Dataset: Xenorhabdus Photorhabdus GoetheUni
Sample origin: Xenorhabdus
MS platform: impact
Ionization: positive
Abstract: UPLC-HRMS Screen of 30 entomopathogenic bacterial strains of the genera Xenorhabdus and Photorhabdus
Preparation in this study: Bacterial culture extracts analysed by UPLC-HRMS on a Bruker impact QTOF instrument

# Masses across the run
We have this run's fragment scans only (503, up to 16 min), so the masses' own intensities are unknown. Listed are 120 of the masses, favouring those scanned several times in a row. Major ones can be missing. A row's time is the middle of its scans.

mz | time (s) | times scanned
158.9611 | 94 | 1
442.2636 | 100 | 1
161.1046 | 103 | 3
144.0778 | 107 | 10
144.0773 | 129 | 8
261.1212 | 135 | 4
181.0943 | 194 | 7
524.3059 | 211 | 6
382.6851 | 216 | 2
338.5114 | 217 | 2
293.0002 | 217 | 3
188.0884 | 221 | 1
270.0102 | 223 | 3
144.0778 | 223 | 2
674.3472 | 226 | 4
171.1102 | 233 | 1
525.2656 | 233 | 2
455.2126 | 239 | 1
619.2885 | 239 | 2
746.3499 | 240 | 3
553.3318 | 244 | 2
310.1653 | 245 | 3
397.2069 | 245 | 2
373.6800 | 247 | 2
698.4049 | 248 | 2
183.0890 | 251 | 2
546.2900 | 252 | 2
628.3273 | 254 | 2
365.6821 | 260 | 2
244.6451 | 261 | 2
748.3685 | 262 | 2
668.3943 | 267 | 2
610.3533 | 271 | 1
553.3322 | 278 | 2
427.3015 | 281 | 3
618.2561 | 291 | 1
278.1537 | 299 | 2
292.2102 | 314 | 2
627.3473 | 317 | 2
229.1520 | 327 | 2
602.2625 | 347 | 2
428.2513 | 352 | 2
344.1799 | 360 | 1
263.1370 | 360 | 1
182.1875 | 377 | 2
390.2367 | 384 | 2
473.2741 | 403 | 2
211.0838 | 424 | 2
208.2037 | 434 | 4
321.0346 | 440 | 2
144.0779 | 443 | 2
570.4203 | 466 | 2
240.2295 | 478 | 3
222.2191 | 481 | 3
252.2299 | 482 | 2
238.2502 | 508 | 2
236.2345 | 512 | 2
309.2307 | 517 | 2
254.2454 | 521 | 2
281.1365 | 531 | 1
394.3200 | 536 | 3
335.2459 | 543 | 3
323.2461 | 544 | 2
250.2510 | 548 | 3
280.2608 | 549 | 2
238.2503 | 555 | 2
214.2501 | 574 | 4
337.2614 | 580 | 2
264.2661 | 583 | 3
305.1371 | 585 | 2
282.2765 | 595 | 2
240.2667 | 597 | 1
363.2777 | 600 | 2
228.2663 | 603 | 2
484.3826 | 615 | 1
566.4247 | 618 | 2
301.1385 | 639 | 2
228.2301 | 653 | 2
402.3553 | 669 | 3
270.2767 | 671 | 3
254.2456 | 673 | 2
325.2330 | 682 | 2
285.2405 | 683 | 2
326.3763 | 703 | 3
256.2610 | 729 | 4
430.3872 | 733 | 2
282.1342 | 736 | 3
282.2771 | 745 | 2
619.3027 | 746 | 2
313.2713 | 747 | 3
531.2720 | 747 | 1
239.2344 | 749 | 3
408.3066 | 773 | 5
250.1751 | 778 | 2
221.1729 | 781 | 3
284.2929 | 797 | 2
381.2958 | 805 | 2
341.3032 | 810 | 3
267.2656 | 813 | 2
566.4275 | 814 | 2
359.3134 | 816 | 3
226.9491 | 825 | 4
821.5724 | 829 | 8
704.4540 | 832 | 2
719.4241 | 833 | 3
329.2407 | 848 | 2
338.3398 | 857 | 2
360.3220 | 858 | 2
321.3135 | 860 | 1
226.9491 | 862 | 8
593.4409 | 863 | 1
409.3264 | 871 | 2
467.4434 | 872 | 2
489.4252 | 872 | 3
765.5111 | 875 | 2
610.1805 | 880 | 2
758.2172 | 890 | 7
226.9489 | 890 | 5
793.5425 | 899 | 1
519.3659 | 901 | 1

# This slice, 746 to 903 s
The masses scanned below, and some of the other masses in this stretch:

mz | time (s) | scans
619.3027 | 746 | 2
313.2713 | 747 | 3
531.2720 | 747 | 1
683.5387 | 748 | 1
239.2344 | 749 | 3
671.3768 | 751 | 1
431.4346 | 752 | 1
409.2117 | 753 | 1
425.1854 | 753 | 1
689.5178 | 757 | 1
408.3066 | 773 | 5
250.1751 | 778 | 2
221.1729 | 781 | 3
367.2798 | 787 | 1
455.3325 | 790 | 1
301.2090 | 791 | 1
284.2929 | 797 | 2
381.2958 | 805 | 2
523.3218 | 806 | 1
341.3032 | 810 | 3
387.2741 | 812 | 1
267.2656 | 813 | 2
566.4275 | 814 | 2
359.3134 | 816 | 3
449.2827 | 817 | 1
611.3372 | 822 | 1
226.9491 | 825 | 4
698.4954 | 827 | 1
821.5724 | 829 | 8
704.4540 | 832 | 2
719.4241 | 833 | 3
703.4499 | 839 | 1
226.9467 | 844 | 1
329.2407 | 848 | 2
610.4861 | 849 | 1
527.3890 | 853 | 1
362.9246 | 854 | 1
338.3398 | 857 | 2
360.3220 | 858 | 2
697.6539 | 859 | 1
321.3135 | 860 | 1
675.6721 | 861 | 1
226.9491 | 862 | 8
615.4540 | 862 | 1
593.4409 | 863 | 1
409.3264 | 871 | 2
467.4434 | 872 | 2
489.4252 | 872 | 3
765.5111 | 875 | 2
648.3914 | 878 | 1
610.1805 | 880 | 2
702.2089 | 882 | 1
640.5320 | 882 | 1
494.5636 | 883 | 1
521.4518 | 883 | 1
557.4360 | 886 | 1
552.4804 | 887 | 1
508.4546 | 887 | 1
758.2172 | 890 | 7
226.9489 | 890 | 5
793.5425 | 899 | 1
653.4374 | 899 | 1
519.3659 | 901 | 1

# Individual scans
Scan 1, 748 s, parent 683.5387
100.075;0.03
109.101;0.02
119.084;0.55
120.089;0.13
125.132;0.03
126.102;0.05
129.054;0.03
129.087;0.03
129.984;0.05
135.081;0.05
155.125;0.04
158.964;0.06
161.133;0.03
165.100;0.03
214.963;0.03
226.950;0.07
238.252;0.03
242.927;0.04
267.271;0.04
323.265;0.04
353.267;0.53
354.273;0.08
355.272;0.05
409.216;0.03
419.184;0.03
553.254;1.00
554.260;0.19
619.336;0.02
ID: Composition C38H76NaO8+; not identified further. This scan alone may not settle the call. Much of the strong signal is not assigned to this ion.

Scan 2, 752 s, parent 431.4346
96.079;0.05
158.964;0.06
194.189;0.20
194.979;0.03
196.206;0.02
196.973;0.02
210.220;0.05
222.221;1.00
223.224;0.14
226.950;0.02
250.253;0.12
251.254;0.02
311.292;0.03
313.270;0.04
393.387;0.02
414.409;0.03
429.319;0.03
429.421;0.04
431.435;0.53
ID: Likely formula C29H54N2 ([M+H]+, ion C29H55N2+).
Fragment ions:
  m/z 96.079 C6H10N+
  m/z 194.189 C13H24N+
  m/z 210.220 C14H28N+
  m/z 222.221 C15H28N+
  m/z 250.253 C17H32N+
  m/z 431.435 C29H55N2+ (precursor)

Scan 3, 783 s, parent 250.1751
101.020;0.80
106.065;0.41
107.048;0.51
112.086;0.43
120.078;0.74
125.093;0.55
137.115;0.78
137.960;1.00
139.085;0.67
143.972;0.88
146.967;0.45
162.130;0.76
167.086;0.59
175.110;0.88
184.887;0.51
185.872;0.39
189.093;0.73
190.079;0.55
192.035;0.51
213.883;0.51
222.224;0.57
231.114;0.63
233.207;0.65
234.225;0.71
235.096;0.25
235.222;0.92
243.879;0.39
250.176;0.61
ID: Best ion formula, uncertain: C13H25NNaO2+. Another ion of the same compound would help confirm this. Much of the strong signal is not assigned to this ion.

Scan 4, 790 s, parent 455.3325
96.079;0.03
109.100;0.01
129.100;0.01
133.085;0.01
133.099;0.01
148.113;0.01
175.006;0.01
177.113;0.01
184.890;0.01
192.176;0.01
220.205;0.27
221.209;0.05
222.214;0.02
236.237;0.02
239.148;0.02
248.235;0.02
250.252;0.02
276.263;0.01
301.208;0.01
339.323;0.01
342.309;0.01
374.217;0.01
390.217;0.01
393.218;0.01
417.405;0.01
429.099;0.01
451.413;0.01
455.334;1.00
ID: Best ion formula, uncertain: C24H48NaO6+. Another ion of the same compound would help confirm this.

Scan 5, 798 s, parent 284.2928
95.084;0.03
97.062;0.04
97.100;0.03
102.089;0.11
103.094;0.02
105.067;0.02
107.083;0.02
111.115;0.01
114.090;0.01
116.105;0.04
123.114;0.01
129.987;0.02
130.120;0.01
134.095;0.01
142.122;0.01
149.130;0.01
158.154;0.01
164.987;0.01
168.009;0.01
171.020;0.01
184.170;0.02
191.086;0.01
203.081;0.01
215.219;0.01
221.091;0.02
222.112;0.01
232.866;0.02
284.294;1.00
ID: Best ion formula, uncertain: C18H38NO+.
Fragment ions:
  m/z 95.084 C7H11+
  m/z 97.062 C6H9O+
  m/z 97.100 C7H13+
  m/z 102.089 C5H12NO+
  m/z 107.083 C8H11+
  m/z 111.115 C8H15+
  m/z 114.090 C6H12NO+
  m/z 116.105 C6H14NO+
  m/z 130.120 C7H16NO+
  m/z 142.122 C8H16NO+
  m/z 149.130 C11H17+
  m/z 158.154 C9H20NO+
  m/z 184.170 C11H22NO+
  m/z 284.294 C18H38NO+ (precursor)
Chance of each structure for C18H37NO [M+H]+:
  Dodecanamide, N-hexyl-, CCCCCCCCCCCC(=O)NCCCCCC 0.12
  N-ethylpalmitamide, CCCCCCCCCCCCCCCC(=O)NCC 0.12
  none of these 0.76

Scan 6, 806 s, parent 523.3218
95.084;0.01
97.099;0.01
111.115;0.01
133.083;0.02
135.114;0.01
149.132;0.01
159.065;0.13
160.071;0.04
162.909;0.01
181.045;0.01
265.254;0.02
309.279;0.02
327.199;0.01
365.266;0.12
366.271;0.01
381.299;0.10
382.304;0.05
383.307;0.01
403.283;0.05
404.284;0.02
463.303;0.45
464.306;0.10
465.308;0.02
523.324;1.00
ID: Tentatively 2,3-diacetyloxypropyl 12-acetyloxyoctadecanoate, CCCCCCC(CCCCCCCCCCC(=O)OCC(COC(C)=O)OC(C)=O)OC(C)=O or a related isomer (C27H48O8, [M+Na]+).
Fragment ions:
  m/z 159.065 C7H11O4+
  m/z 309.279 C20H37O2+
  m/z 381.299 C23H41O4+
  m/z 523.324 C27H48NaO8+ (precursor)
Chance of each structure for C27H48O8 [M+Na]+:
  2,3-diacetyloxypropyl 12-acetyloxyoctadecanoate, CCCCCCC(CCCCCCCCCCC(=O)OCC(COC(C)=O)OC(C)=O)OC(C)=O 0.37
  1,3-diacetyloxypropan-2-yl 12-acetyloxyoctadecanoate, CCCCCCC(CCCCCCCCCCC(=O)OC(COC(C)=O)COC(C)=O)OC(C)=O 0.07
  CCCCCCCC(CCCCCCCCCC(=O)OCC(COC(C)=O)OC(C)=O)OC(C)=O 0.06
  2,3-diacetyloxypropyl 3-acetyloxyoctadecanoate, CCCCCCCCCCCCCCCC(CC(=O)OCC(COC(C)=O)OC(C)=O)OC(C)=O 0.03
  none of these 0.47

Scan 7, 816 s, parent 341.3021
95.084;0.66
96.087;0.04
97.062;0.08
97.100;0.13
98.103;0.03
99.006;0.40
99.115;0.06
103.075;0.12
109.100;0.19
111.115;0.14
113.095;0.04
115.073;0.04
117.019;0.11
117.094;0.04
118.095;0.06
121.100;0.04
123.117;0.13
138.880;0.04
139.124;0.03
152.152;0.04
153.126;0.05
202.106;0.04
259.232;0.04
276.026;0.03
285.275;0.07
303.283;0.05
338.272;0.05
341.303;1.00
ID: Probably MG 18:0, C21H42O4, as [M+H-H2O]+.
Fragment ions:
  m/z 95.084 C7H11+
  m/z 97.100 C7H13+
  m/z 99.115 C7H15+
  m/z 103.075 C5H11O2+
  m/z 109.100 C8H13+
  m/z 111.115 C8H15+
  m/z 113.095 C7H13O+
  m/z 115.073 C6H11O2+
  m/z 121.100 C9H13+
  m/z 123.117 C9H15+
  m/z 153.126 C10H17O+
  m/z 285.275 C18H37O2+ (C3H4O lost)
  m/z 303.283 C18H39O3+ (C3H2 lost)
  m/z 341.303 C21H41O3+ (precursor)

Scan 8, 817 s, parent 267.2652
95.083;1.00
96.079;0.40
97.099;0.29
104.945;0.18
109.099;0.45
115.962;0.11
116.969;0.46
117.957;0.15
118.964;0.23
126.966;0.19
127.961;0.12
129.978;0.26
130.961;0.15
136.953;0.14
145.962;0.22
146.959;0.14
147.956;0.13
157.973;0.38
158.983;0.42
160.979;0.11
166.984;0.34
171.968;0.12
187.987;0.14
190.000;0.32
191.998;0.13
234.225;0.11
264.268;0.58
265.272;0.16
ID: Best ion formula, uncertain: C18H35O+. This scan alone may not settle the call. Much of the strong signal is not assigned to this ion.

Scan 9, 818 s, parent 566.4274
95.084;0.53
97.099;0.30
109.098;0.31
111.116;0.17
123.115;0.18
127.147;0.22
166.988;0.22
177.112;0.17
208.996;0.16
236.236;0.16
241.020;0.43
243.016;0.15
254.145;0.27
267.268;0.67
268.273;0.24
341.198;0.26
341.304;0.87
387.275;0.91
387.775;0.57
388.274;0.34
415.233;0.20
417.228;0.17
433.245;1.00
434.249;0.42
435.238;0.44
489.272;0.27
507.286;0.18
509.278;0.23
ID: Fragments with one fitting formula: 127.147 C9H19+, 111.116 C8H15+, 97.099 C7H13+.

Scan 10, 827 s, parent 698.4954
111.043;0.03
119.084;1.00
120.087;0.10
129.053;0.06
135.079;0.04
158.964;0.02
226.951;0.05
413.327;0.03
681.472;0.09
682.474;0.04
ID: Likely formula C42H64O7 ([M+NH4]+, ion C42H68NO7+).
Fragment ions:
  m/z 119.084 C9H11+
  m/z 129.053 C6H9O3+
  m/z 135.079 C9H11O+
  m/z 681.472 C42H65O7+ (NH3 lost)
Chance of each structure for C42H64O7 [M+NH4]+:
  CCCCCCCCCCCCCCCCCC(=O)OCC(O)C1OC(c2ccc(C)c(C)c2)OC2COC(c3ccc(C)c(C)c3)OC21 0.33
  none of these 0.67

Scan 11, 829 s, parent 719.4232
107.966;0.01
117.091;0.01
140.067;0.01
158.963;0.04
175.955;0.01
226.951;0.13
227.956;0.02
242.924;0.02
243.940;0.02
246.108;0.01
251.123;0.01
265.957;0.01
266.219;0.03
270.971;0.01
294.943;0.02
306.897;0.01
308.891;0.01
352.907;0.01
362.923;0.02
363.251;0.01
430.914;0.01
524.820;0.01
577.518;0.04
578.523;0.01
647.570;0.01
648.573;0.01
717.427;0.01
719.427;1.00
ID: Best ion formula, uncertain: C42H64KO7+. Another ion of the same compound would help confirm this.

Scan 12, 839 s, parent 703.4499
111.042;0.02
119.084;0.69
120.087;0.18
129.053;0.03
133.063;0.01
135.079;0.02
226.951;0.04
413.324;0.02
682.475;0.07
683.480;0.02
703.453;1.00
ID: Best ion formula, uncertain: C42H64NaO7+. Another ion of the same compound would help confirm this.
Fragment ions:
  m/z 119.084 C9H11+
  m/z 703.453 C42H64NaO7+ (precursor)

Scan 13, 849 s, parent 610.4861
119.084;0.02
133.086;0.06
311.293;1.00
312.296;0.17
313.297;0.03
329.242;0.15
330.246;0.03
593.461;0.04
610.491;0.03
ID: Tentatively CCCCCCCCCCCCCCCCCC(=O)OCCOCCOCCOCCOCCOCCOCCO or a related isomer (C32H64O9, [M+NH4]+). Class: Fatty Acyls.
Fragment ions:
  m/z 311.293 C20H39O2+
  m/z 329.242 C22H33O2+

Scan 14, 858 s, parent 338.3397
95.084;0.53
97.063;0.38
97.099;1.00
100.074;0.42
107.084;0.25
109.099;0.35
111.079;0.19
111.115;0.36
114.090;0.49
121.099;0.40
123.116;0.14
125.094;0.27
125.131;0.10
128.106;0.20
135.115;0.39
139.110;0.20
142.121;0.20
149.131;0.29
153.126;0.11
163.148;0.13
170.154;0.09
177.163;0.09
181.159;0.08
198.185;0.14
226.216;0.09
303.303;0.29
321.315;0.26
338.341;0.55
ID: C22H43NO, [M+H]+: FA 22:1 amide or an isomer (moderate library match). (fatty acid amide).
Fragment ions:
  m/z 95.084 C7H11+
  m/z 97.099 C7H13+
  m/z 100.074 C5H10NO+
  m/z 107.084 C8H11+
  m/z 109.099 C8H13+
  m/z 111.115 C8H15+
  m/z 114.090 C6H12NO+
  m/z 121.099 C9H13+
  m/z 123.116 C9H15+
  m/z 125.094 C8H13O+
  m/z 128.106 C7H14NO+
  m/z 135.115 C10H15+
  m/z 139.110 C9H15O+
  m/z 142.121 C8H16NO+
  m/z 149.131 C11H17+
  m/z 153.126 C10H17O+
  m/z 163.148 C12H19+
  m/z 177.163 C13H21+
  m/z 181.159 C12H21O+
  m/z 198.185 C12H24NO+
  m/z 303.303 C22H39+ (H2O + NH3 lost)
  m/z 321.315 C22H41O+ (NH3 lost)
  m/z 338.341 C22H44NO+ (precursor)

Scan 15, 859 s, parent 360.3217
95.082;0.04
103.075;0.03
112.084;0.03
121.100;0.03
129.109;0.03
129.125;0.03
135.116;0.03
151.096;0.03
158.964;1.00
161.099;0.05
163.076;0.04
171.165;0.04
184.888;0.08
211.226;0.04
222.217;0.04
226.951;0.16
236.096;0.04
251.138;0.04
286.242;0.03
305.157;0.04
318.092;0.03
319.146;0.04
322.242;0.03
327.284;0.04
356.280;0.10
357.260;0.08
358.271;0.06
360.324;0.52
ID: Comes out with scan 14, and the two masses fit one molecule, C22H43NO, as [M+H]+ there and [M+Na]+ here. So this ion is probably C22H43NNaO+.

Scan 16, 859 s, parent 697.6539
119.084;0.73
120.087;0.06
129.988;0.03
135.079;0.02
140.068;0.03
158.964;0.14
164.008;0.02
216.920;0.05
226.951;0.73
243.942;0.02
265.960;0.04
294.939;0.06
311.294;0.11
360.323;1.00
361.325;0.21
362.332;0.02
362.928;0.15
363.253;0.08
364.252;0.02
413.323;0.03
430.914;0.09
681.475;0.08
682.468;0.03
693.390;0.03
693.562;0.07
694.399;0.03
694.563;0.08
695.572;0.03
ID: Comes out with scan 14, and together they fit one molecule, C22H43NO, as [M+H]+ there and [2M+Na]+ here. So this ion is probably C44H86N2NaO2+.
Fragment ions:
  m/z 119.084 C9H11+
  m/z 311.294 C20H39O2+

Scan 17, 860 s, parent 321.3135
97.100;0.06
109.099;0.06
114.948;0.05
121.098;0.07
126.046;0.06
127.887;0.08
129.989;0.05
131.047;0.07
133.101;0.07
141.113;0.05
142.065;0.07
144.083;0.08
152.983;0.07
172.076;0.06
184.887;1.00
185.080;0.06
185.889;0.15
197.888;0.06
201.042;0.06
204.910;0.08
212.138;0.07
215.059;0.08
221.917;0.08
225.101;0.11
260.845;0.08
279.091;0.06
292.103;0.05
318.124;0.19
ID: Comes out with scan 14, and the two masses fit one molecule, C22H43NO, as [M+H]+ there and [M+H-NH3]+ here. The ion is then C22H41O+.

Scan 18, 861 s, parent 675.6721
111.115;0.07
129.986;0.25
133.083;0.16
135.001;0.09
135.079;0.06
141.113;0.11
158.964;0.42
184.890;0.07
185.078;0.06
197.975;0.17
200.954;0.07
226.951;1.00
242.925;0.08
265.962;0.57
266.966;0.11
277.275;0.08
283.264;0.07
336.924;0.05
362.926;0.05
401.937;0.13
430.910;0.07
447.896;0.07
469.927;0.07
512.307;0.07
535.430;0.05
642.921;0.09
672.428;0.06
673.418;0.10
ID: Best ion formula, uncertain: C44H87N2O2+. This scan alone may not settle the call. Much of the strong signal is not assigned to this ion.

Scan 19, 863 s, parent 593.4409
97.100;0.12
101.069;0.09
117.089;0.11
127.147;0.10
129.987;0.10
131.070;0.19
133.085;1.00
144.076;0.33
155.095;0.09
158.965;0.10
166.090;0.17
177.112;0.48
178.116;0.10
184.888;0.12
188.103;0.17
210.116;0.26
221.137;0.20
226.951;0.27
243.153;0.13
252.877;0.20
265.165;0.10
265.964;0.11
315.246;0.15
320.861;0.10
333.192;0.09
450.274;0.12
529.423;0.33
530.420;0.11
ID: Neutral losses: CH2O2 + H2O to 529.423. Fragments with one fitting formula: 127.147 C9H19+, 101.069 C4H9N2O+, 97.100 C7H13+.

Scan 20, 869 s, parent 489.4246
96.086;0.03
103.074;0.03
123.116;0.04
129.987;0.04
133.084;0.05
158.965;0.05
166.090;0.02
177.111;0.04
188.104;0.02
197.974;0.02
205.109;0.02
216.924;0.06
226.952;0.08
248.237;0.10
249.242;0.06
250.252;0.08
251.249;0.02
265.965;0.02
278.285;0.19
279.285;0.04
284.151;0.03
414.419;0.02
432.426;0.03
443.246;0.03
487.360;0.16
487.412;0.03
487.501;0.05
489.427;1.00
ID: Composition C30H58NaO3+; not identified further. Another ion of the same compound would help confirm this.

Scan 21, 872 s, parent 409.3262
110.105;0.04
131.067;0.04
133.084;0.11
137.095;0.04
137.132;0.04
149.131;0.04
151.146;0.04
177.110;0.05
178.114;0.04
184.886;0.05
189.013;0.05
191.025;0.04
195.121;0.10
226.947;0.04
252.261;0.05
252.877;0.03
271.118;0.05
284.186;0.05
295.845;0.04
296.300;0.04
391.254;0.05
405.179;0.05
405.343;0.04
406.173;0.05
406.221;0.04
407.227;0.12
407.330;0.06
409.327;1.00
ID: Best ion formula, uncertain: C23H46NaO4+. Another ion of the same compound would help confirm this.

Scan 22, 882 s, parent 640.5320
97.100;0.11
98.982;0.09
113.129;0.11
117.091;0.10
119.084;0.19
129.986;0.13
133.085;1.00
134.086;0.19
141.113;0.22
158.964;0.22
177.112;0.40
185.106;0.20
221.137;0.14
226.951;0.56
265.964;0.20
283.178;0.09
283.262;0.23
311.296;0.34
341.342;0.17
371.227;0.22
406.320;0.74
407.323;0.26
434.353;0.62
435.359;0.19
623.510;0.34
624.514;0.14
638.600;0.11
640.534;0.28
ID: Best ion formula, uncertain: C34H74NO9+.
Fragment ions:
  m/z 97.100 C7H13+
  m/z 117.091 C6H13O2+
  m/z 119.084 C9H11+
  m/z 283.262 C18H35O2+
  m/z 341.342 C22H45O2+
  m/z 371.227 C16H35O9+
  m/z 623.510 C34H71O9+ (NH3 lost)
  m/z 640.534 C34H74NO9+ (precursor)

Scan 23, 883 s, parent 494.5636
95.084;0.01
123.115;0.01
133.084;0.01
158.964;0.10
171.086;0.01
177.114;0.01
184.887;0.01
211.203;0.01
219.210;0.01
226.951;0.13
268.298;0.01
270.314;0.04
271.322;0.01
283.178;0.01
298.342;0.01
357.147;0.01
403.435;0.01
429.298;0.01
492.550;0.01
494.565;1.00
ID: Best ion formula, uncertain: C34H72N+. This scan alone may not settle the call.

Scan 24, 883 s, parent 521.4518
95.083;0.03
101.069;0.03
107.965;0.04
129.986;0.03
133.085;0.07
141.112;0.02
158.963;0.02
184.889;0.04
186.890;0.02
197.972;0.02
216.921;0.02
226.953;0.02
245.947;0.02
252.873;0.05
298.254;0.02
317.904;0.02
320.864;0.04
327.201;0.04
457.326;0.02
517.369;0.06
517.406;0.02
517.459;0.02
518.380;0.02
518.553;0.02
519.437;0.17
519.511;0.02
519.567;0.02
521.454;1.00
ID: Fragments with one fitting formula: 101.069 C4H9N2O+.

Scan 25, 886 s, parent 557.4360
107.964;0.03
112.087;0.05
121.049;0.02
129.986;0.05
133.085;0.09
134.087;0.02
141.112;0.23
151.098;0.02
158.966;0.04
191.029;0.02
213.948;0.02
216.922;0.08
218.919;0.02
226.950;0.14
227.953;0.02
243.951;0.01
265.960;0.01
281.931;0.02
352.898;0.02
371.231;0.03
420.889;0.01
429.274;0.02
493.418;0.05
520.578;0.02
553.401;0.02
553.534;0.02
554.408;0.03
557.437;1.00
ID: Best ion formula, uncertain: C30H62NaO7+. Another ion of the same compound would help confirm this.

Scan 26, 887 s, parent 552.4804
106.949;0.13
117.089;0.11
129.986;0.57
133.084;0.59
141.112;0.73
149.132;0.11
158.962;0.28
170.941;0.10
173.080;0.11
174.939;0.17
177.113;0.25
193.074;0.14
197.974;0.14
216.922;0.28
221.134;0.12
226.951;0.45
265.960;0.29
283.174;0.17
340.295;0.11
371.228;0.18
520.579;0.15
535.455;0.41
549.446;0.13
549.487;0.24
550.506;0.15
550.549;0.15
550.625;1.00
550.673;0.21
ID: Best ion formula, uncertain: C30H66NO7+. This scan alone may not settle the call. Much of the strong signal is not assigned to this ion.

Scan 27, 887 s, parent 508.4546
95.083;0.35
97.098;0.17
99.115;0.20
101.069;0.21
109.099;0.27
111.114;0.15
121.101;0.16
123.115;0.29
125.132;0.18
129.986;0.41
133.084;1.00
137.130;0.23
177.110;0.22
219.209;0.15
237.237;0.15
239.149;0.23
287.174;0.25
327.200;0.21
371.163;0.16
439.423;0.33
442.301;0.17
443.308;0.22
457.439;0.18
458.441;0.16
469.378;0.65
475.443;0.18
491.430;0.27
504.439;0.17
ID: Fragments with one fitting formula: 125.132 C9H17+, 121.101 C9H13+, 111.114 C8H15+, 101.069 C4H9N2O+, 99.115 C7H15+, 97.098 C7H13+.

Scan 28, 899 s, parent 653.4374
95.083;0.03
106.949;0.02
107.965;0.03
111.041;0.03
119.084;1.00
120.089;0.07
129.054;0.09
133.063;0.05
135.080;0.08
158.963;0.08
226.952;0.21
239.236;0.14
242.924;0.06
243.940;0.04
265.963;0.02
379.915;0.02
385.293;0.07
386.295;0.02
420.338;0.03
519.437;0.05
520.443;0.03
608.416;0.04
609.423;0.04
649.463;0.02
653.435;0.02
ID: Best ion formula, uncertain: C40H61O7+. Another ion of the same compound would help confirm this.
Fragment ions:
  m/z 119.084 C9H11+
  m/z 129.054 C6H9O3+
  m/z 133.063 C9H9O+
  m/z 135.080 C9H11O+
  m/z 239.236 C16H31O+
  m/z 385.293 C22H41O5+
  m/z 653.435 C40H61O7+ (precursor)

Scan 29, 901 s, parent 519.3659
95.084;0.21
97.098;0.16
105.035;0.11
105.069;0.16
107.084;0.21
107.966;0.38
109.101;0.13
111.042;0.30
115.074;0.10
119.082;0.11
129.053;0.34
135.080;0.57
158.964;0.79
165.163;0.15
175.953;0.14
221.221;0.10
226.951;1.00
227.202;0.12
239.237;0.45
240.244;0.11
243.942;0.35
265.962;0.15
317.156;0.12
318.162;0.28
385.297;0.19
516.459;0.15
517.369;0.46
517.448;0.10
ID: Fragments with one fitting formula: 165.163 C12H21+, 109.101 C8H13+, 97.098 C7H13+.

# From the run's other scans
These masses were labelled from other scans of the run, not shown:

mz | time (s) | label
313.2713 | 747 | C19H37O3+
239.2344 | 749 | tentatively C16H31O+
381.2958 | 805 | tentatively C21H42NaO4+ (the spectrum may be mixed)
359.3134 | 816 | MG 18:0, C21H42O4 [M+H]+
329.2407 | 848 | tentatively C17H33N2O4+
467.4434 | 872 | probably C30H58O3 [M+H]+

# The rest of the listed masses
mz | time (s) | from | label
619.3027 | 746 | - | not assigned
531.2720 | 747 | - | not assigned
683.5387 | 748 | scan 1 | probably C38H76NaO8+ (the spectrum may be mixed)
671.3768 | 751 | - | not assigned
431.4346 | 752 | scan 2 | probably C29H54N2 [M+H]+
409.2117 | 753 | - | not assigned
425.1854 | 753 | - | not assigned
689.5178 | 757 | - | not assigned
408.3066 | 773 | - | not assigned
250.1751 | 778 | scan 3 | tentatively C13H25NNaO2+ (the spectrum may be mixed)
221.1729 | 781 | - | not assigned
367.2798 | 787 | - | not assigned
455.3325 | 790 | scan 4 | tentatively C24H48NaO6+
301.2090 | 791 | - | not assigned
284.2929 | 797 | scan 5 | tentatively C18H38NO+
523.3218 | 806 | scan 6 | tentatively 2,3-diacetyloxypropyl 12-acetyloxyoctadecanoate or an isomer, C27H48O8 [M+Na]+
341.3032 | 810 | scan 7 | likely MG 18:0, C21H42O4 [M+H-H2O]+
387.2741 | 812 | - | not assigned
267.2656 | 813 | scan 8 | tentatively C18H35O+ (the spectrum may be mixed)
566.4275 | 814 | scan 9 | not assigned
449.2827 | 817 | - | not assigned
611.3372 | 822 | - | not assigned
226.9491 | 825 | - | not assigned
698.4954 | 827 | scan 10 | probably C42H64O7 [M+NH4]+
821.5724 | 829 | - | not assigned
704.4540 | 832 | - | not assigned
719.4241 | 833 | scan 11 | tentatively C42H64KO7+
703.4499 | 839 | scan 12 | tentatively C42H64NaO7+
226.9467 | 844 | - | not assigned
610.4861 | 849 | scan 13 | tentatively CCCCCCCCCCCCCCCCCC(=O)OCCOCCOCCOCCOCCOCCOCCO or an isomer, C32H64O9 [M+NH4]+, usually a lab contaminant
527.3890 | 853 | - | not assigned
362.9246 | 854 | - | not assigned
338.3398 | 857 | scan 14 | tentatively FA 22:1 amide or an isomer, C22H43NO [M+H]+, usually a lab contaminant
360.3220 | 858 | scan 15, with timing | probably [M+Na]+ of the molecule that gives 338.3398 (tentatively FA 22:1 amide or an isomer), usually a lab contaminant
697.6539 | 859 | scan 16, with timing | probably [2M+Na]+ of the molecule that gives 338.3398 (tentatively FA 22:1 amide or an isomer), usually a lab contaminant
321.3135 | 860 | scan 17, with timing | probably [M+H-NH3]+ of the molecule that gives 338.3398 (tentatively FA 22:1 amide or an isomer), usually a lab contaminant
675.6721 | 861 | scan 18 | tentatively C44H87N2O2+ (the spectrum may be mixed)
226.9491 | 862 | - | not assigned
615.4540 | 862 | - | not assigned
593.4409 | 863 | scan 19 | not assigned
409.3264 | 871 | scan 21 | tentatively C23H46NaO4+
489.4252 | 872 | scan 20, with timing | probably [M+Na]+ of the molecule that gives 467.4434 (C30H58O3)
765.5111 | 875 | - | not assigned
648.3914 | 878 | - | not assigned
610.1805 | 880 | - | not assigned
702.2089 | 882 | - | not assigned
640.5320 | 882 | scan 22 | tentatively C34H74NO9+
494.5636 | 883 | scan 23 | tentatively C34H72N+
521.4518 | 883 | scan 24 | not assigned
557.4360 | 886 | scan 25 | tentatively C30H62NaO7+
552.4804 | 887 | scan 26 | tentatively C30H66NO7+ (the spectrum may be mixed)
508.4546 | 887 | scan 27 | not assigned
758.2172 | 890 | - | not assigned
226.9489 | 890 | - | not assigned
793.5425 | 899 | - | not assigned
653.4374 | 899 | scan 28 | tentatively C40H61O7+
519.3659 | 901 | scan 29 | not assigned

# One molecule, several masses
- At 857 s, 4 masses probably come from one molecule, tentatively FA 22:1 amide or an isomer (C22H43NO), usually a lab contaminant: 338.3398 [M+H]+, 360.3220 [M+Na]+, 697.6539 [2M+Na]+ and 321.3135 [M+H-NH3]+.
- At 872 s, 2 masses probably come from one molecule, C30H58O3: 467.4434 [M+H]+ and 489.4252 [M+Na]+.